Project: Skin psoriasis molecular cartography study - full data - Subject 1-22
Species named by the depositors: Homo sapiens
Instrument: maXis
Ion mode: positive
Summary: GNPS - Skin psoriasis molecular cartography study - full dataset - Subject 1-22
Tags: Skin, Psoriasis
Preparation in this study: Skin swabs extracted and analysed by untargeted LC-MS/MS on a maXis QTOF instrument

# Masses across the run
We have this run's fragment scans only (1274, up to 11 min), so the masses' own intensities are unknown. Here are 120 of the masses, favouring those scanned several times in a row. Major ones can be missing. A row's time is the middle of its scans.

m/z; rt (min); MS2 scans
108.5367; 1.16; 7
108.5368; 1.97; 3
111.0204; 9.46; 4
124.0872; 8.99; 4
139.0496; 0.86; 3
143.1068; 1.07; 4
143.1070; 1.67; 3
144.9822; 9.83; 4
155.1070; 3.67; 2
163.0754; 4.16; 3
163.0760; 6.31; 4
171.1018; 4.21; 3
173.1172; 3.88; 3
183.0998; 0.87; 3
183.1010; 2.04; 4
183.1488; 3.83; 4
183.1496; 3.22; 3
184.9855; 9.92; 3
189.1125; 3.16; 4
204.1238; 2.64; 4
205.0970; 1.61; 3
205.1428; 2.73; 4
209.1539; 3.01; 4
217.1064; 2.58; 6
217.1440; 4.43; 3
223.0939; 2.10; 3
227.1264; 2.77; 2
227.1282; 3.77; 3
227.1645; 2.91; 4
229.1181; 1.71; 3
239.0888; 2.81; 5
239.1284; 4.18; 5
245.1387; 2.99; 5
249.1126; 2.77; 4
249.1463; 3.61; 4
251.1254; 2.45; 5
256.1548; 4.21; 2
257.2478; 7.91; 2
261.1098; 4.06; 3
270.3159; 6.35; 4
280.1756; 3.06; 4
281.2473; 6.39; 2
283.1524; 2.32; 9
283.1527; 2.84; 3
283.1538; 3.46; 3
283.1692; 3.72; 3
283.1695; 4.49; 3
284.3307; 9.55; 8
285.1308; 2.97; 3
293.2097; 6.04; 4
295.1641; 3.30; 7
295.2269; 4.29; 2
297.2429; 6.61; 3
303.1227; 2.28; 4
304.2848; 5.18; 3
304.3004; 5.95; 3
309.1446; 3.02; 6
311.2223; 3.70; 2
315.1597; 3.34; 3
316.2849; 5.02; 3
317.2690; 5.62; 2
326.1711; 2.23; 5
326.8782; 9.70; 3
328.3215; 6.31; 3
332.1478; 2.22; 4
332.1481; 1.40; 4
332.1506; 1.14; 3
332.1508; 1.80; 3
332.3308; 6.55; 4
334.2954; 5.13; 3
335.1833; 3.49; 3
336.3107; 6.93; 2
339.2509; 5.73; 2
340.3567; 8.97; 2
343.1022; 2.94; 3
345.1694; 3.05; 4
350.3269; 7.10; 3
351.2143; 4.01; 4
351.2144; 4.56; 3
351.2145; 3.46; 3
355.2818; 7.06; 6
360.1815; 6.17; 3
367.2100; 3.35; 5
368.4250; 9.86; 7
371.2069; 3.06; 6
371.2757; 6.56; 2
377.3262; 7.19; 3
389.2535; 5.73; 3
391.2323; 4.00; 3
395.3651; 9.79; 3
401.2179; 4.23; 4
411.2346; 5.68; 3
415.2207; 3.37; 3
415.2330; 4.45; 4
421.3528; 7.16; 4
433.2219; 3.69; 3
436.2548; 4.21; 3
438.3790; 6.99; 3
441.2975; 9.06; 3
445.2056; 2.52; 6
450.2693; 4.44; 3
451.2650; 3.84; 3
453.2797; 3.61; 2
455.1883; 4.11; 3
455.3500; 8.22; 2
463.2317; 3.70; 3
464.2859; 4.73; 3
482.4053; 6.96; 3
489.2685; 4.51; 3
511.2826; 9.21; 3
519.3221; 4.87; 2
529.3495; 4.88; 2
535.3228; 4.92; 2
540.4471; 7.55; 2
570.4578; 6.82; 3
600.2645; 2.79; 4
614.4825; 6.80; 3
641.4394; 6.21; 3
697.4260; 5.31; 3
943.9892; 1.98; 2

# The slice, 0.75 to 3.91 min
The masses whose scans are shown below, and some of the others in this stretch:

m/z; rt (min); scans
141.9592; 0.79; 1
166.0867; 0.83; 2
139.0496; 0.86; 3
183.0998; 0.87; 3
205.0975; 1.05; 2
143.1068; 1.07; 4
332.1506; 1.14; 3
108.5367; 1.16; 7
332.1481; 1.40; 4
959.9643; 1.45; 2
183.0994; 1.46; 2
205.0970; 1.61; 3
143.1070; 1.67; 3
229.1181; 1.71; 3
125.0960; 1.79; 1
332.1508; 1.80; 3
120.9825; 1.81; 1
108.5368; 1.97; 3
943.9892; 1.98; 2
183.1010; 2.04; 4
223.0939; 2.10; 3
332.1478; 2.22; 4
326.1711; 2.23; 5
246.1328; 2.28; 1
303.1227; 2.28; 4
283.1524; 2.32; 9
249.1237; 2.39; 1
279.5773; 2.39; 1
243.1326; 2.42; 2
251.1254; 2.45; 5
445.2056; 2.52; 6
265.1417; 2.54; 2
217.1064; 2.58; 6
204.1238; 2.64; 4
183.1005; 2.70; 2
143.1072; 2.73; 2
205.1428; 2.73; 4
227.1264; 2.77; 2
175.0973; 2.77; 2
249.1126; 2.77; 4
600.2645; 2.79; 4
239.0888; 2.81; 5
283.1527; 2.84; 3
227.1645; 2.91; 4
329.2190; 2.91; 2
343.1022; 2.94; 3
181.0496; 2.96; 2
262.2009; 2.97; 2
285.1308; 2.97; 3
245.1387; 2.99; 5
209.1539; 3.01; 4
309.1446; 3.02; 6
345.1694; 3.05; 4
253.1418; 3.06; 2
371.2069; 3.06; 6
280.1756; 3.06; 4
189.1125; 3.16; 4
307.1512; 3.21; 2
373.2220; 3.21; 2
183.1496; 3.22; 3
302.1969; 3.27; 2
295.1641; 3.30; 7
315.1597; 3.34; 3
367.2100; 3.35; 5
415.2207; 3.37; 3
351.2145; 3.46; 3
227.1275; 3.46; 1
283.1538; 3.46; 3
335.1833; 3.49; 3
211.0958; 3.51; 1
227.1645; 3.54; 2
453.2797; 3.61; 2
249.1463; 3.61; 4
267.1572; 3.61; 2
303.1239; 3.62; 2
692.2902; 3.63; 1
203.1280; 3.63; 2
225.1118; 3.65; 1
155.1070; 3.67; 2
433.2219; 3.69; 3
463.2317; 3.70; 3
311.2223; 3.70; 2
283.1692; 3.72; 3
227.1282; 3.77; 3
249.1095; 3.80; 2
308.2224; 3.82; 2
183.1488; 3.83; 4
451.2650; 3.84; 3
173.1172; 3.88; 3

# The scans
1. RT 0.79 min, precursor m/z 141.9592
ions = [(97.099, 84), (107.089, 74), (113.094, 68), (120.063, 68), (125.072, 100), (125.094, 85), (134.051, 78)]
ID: Ion formula probably C4NO3S+. This ion alone may not settle the call. Some main peaks are unassigned, so the spectrum may be mixed.

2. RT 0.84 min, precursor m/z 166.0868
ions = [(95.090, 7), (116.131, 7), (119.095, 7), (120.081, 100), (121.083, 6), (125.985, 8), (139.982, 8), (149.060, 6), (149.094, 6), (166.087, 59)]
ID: Likely formula C9H11NO2 ([M+H]+, ion C9H12NO2+).
Peak assignments: m/z 120.081 C8H10N+ (loss of CH2O2); m/z 149.060 C9H9O2+ (loss of NH3); m/z 166.087 C9H12NO2+ precursor
Structure candidates, most likely first: Cinnamic acid, O=C(O)C=Cc1ccccc1 as [M+NH4]+ (17%); Phenylalanine, NC(Cc1ccccc1)C(=O)O as [M+H]+ (8%); something else (75%)

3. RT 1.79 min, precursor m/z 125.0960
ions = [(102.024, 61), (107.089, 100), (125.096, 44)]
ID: The ion is C8H13O+. This ion alone may not settle the call.

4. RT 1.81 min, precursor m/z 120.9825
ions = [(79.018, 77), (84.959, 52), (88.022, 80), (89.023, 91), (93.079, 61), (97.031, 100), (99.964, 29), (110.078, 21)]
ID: Not annotated.

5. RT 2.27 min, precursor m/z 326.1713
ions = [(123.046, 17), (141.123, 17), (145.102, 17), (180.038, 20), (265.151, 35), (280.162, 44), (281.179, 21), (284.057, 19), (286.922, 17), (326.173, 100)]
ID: Ion formula probably C15H24N3O5+. This scan alone may not settle the call.

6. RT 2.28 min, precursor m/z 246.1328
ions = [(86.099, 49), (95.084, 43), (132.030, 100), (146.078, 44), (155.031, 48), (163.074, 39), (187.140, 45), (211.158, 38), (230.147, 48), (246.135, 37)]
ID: Ion formula probably C11H20NO5+. This scan alone may not settle the call. Some main peaks are unassigned, so the spectrum may be mixed.

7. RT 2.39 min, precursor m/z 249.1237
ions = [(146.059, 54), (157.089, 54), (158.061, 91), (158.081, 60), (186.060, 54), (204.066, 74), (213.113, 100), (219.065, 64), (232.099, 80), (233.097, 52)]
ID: Mass differences fit C2H7N to 204.066, C3H9NO2 to 158.061.

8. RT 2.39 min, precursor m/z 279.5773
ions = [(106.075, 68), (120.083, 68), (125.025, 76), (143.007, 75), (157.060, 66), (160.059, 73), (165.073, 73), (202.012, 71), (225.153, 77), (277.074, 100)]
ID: No confident match or formula.

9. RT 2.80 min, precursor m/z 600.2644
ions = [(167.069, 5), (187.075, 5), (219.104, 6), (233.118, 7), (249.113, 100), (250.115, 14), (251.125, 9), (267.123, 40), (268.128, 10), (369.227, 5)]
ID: [M+NH4]+ of C28H38O13. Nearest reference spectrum Lyoniresinol 9'-glucoside, COc1cc(C2c3c(cc(OC)c(O)c3OC)CC(CO)C2COC2OC(CO)C(O)C(O)C2O)cc(OC)c1O; the fit is partial, so an isomer is as likely. Ambiguous: COc1cc(C2c3cc(OC)c(OC4OC(CO)C(O)C(O)C4O)c(OC)c3CC(CO)C2CO)cc(OC)c1O fits too. Belongs to Lignan glycosides.
Peak assignments: m/z 167.069 C9H11O3+; m/z 187.075 C12H11O2+; m/z 233.118 C14H17O3+; m/z 249.113 C14H17O4+; m/z 267.123 C14H19O5+

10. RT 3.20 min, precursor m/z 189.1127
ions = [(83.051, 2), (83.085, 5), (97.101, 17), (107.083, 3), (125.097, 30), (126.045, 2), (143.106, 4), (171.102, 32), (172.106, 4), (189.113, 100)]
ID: Neutral formula C9H16O4 ([M+H]+); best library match Azelaic acid, SMILES O=C(O)CCCCCCCC(=O)O. Lipid shorthand: FA 9:1;O2. A positional isomer or stereoisomer could give the same spectrum. (Fatty Acyls).
Peak assignments: m/z 83.085 C6H11+; m/z 97.101 C7H13+ (loss of C2H4O4); m/z 125.097 C8H13O+ (loss of CH2O2 + H2O); m/z 143.106 C8H15O2+ (loss of CH2O2); m/z 171.102 C9H15O3+ (loss of H2O); m/z 189.113 C9H17O4+ precursor

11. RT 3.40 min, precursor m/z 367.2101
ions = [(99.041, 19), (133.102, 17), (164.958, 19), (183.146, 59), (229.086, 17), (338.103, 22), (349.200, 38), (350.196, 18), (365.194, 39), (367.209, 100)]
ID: Ion formula probably C18H32NaO6+. This scan alone may not settle the call. Some main peaks are unassigned, so the spectrum may be mixed.

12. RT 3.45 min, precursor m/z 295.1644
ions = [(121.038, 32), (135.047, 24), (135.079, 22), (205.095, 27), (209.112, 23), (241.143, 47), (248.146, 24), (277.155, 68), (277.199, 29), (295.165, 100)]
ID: Ion formula probably C13H24N2NaO4+. This scan alone may not settle the call.

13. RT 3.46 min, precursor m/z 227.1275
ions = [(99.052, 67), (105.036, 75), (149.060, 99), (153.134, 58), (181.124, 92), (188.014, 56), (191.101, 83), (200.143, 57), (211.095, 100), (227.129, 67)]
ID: The ion is C12H19O4+. Some main peaks are unassigned, so the spectrum may be mixed.

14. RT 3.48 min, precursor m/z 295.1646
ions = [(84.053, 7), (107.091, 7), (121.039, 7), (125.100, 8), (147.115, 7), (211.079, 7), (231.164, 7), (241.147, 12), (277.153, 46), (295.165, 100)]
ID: Mass differences fit H2O to 277.153. Candidate ion formulas, none certain: C15H23N2O4+, score 0.72. Top candidate: [M+H]+ of C15H22N2O4. Under C15H23N2O4+: assigned product ions: 277.153 C15H21N2O3+, 121.039 C6H5N2O+.

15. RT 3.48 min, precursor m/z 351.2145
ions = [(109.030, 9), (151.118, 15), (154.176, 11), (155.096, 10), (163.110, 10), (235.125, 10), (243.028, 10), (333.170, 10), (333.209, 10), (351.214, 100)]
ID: Ion formula probably C20H31O5+. This scan alone may not settle the call.

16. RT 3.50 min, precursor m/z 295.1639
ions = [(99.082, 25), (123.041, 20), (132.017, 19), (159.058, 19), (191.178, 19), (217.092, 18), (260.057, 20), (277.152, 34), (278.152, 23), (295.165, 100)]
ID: Ion formula probably C15H23N2O4+. This scan alone may not settle the call.

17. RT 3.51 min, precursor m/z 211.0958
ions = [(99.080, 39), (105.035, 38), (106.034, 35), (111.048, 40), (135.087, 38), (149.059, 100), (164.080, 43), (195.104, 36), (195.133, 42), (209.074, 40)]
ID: Likely formula C11H14O4 ([M+H]+, ion C11H15O4+). Some main peaks are unassigned, so the spectrum may be mixed.

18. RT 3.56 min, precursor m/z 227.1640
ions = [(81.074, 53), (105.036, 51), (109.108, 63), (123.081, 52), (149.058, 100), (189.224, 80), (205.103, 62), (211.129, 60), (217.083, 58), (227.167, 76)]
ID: Unassigned.

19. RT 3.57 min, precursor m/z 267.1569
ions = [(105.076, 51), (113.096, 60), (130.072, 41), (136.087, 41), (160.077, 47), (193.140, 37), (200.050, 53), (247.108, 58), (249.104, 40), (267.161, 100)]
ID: Ion formula probably C15H23O4+. This scan alone may not settle the call. Some main peaks are unassigned, so the spectrum may be mixed.

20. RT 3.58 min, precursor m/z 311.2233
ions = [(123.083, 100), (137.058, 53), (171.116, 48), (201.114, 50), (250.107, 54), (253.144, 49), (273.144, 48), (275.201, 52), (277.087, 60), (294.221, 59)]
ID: Ion formula probably C18H31O4+. This scan alone may not settle the call. Some main peaks are unassigned, so the spectrum may be mixed.

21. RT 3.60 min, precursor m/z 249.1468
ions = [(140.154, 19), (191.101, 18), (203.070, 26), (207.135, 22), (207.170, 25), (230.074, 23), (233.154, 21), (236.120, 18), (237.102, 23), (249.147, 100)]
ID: The ion is C15H21O3+. This scan alone may not settle the call. Some main peaks are unassigned, so the spectrum may be mixed.

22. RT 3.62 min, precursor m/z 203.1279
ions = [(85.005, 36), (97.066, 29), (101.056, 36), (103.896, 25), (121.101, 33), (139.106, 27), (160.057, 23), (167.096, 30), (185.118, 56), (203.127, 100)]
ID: Likely formula C10H18O4 ([M+H]+, ion C10H19O4+).

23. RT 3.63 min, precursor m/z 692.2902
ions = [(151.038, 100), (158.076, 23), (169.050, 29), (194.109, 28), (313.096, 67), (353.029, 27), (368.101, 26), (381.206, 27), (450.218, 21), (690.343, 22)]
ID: Ion formula probably C34H46NO14+.
Peak assignments: m/z 151.038 C8H7O3+; m/z 169.050 C8H9O4+; m/z 194.109 C15H14+•; m/z 313.096 C17H15NO5+•; m/z 368.101 C9H22NO14+; m/z 381.206 C24H29O4+; m/z 450.218 C16H36NO13+

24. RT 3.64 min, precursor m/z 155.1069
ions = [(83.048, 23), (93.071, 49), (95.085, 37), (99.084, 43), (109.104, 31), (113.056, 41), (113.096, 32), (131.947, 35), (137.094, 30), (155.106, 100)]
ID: Likely formula C9H14O2 ([M+H]+, ion C9H15O2+).

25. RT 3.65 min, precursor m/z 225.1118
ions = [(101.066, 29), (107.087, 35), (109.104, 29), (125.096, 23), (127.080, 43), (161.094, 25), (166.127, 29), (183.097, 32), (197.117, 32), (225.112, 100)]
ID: Ion formula probably C12H17O4+. This ion alone may not settle the call.

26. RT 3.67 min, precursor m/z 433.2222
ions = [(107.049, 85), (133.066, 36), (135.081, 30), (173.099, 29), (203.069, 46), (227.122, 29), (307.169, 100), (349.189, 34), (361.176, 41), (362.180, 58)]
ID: Ion formula probably C24H33O7+.

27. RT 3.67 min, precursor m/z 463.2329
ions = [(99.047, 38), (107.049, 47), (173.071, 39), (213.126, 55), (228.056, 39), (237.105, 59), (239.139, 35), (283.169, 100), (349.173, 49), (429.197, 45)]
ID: Ion formula probably C25H35O8+. This scan alone may not settle the call. Some main peaks are unassigned, so the spectrum may be mixed.

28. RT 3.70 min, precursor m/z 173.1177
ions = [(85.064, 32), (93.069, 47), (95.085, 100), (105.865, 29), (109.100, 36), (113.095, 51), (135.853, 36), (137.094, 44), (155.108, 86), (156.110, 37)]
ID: Likely formula C9H16O3 ([M+H]+, ion C9H17O3+).
Peak assignments: m/z 85.064 C5H9O+ (loss of C4H8O2); m/z 93.069 C7H9+; m/z 95.085 C7H11+ (loss of C2H6O3); m/z 109.100 C8H13+ (loss of CH2O2 + H2O); m/z 113.095 C7H13O+ (loss of C2H4O2); m/z 155.108 C9H15O2+ (loss of H2O)

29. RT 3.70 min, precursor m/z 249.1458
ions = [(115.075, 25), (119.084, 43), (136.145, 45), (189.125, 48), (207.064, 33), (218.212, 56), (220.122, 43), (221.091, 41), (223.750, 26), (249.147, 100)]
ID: Ion formula probably C13H22NaO3+. This scan alone may not settle the call.

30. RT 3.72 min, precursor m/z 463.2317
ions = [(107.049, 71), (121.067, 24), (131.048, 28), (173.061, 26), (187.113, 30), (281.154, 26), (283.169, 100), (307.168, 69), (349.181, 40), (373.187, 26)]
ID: [M+H]+ of C25H34O8; a weak lead is OCC1OC(OC(CCCCc2ccc(O)cc2)CCc2ccc(O)cc2)C(O)C(O)C1O or something close to it.

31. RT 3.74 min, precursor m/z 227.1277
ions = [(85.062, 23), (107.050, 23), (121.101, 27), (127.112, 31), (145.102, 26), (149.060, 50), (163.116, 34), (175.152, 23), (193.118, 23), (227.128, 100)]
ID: Ion formula probably C12H19O4+. Some main peaks are unassigned, so the spectrum may be mixed.

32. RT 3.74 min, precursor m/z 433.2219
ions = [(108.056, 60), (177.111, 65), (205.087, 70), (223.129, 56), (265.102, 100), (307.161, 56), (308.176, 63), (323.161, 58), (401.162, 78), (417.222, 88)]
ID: Ion formula probably C24H33O7+. Some main peaks are unassigned, so the spectrum may be mixed.

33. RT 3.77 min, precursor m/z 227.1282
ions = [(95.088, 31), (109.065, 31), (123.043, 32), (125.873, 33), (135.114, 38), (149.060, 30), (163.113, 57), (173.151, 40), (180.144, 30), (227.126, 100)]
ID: Ion formula probably C12H19O4+. Some main peaks are unassigned, so the spectrum may be mixed.

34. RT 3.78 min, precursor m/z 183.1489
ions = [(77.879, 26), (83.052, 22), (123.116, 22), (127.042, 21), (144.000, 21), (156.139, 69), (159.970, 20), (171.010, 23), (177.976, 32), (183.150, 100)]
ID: The ion is C10H19N2O+. This scan alone may not settle the call. Some main peaks are unassigned, so the spectrum may be mixed.

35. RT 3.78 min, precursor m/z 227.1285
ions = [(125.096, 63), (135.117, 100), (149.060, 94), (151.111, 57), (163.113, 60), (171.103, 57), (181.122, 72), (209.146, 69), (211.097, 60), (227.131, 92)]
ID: Mass differences fit CH2O2 to 181.122, CH2O2 + H2O to 163.113. Candidate ion formulas, none certain: C12H19O4+, score 0.62. Top candidate: [M+H]+ of C12H18O4. Under C12H19O4+: assigned product ions: 211.097 C11H15O4+, 181.122 C11H17O2+, 151.111 C10H15O+, 149.060 C9H9O2+, 135.117 C10H15+, 125.096 C8H13O+.

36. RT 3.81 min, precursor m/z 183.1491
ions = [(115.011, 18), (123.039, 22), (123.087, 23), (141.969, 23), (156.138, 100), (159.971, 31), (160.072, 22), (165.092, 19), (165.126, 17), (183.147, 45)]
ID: The ion is C10H19N2O+. This scan alone may not settle the call. Some main peaks are unassigned, so the spectrum may be mixed.

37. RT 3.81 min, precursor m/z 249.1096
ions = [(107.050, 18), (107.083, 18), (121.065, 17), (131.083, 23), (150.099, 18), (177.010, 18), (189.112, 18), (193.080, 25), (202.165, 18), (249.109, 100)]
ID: Ion formula probably C12H18NaO4+. This scan alone may not settle the call.

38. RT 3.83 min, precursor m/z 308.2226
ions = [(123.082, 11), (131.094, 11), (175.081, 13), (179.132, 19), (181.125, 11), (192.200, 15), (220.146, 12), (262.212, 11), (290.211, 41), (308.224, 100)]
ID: Likely formula C18H29NO3 ([M+H]+, ion C18H30NO3+).

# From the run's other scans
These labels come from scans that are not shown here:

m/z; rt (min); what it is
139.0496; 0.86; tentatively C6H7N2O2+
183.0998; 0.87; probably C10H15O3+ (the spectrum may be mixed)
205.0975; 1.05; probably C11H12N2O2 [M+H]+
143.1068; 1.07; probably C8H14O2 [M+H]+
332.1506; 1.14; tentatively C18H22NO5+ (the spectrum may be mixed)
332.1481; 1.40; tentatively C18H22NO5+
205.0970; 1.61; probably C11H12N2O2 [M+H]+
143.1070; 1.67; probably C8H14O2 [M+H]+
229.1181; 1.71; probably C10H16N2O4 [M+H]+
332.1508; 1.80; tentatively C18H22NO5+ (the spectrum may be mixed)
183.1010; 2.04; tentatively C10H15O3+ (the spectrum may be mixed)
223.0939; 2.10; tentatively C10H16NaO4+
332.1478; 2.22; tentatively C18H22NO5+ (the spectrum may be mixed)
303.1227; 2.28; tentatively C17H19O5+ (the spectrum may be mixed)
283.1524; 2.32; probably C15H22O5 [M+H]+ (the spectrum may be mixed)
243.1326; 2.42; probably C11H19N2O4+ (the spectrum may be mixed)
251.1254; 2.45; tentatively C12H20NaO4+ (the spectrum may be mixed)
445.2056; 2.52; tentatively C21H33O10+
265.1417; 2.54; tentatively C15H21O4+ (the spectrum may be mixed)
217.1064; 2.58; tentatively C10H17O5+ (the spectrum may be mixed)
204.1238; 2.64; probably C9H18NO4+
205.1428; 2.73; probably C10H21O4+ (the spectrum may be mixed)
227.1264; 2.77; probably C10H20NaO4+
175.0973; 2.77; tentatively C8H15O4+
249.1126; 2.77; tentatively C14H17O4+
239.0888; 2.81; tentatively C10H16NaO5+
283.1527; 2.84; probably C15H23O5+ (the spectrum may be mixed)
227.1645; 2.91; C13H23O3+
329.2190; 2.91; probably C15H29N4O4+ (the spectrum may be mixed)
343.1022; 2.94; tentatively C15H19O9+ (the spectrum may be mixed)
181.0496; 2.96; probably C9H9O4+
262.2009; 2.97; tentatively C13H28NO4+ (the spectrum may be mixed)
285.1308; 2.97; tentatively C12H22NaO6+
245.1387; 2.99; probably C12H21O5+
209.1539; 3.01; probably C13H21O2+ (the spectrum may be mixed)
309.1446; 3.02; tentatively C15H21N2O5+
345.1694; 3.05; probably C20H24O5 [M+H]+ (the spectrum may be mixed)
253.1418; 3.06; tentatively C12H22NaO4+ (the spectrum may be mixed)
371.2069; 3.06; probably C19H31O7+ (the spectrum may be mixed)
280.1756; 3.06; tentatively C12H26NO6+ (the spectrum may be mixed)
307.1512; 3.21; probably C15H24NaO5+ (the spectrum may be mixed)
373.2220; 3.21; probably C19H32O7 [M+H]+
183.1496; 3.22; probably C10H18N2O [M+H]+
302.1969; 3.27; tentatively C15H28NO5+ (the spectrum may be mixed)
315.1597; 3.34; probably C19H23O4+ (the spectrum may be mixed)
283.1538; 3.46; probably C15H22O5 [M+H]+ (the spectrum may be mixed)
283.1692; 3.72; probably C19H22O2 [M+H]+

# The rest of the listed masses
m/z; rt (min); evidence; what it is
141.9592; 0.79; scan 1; tentatively C4NO3S+ (the spectrum may be mixed)
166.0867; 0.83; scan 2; probably C9H11NO2 [M+H]+
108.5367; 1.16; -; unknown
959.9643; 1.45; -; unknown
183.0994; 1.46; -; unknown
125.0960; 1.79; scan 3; probably C8H13O+
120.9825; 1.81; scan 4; unknown
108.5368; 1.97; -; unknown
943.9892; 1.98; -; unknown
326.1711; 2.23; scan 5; tentatively C15H24N3O5+
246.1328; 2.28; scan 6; tentatively C11H20NO5+ (the spectrum may be mixed)
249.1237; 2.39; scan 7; unknown
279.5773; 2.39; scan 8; unknown
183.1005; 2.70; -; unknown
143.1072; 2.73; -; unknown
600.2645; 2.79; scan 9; tentatively Lyoniresinol 9'-glucoside or an isomer, C28H38O13 [M+NH4]+
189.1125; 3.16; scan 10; putatively Azelaic acid, C9H16O4 [M+H]+
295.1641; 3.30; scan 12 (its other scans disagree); tentatively C13H24N2NaO4+
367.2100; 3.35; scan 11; tentatively C18H32NaO6+ (the spectrum may be mixed)
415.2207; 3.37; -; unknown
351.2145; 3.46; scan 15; tentatively C20H31O5+
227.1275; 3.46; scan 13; probably C12H19O4+ (the spectrum may be mixed)
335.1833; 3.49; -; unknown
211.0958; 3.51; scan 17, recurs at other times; probably C11H14O4 [M+H]+ (the spectrum may be mixed) (perhaps background, or a peak's tail)
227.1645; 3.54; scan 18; unknown
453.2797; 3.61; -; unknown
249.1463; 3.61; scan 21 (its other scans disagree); probably C15H21O3+ (the spectrum may be mixed)
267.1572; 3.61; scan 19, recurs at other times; tentatively C15H23O4+ (the spectrum may be mixed) (perhaps background, or a peak's tail)
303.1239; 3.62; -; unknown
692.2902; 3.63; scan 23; tentatively C34H46NO14+
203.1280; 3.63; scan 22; probably C10H18O4 [M+H]+
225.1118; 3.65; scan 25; tentatively C12H17O4+
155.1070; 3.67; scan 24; probably C9H14O2 [M+H]+
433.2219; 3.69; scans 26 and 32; tentatively C24H33O7+
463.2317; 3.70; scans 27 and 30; tentatively OCC1OC(OC(CCCCc2ccc(O)cc2)CCc2ccc(O)cc2)C(O)C(O)C1O or an isomer, C25H34O8 [M+H]+
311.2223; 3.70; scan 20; tentatively C18H31O4+ (the spectrum may be mixed)
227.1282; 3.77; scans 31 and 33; tentatively C12H19O4+ (the spectrum may be mixed)
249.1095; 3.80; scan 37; tentatively C12H18NaO4+
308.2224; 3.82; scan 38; probably C18H29NO3 [M+H]+
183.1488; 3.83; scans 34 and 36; probably C10H19N2O+ (the spectrum may be mixed)
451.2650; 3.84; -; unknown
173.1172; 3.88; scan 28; probably C9H16O3 [M+H]+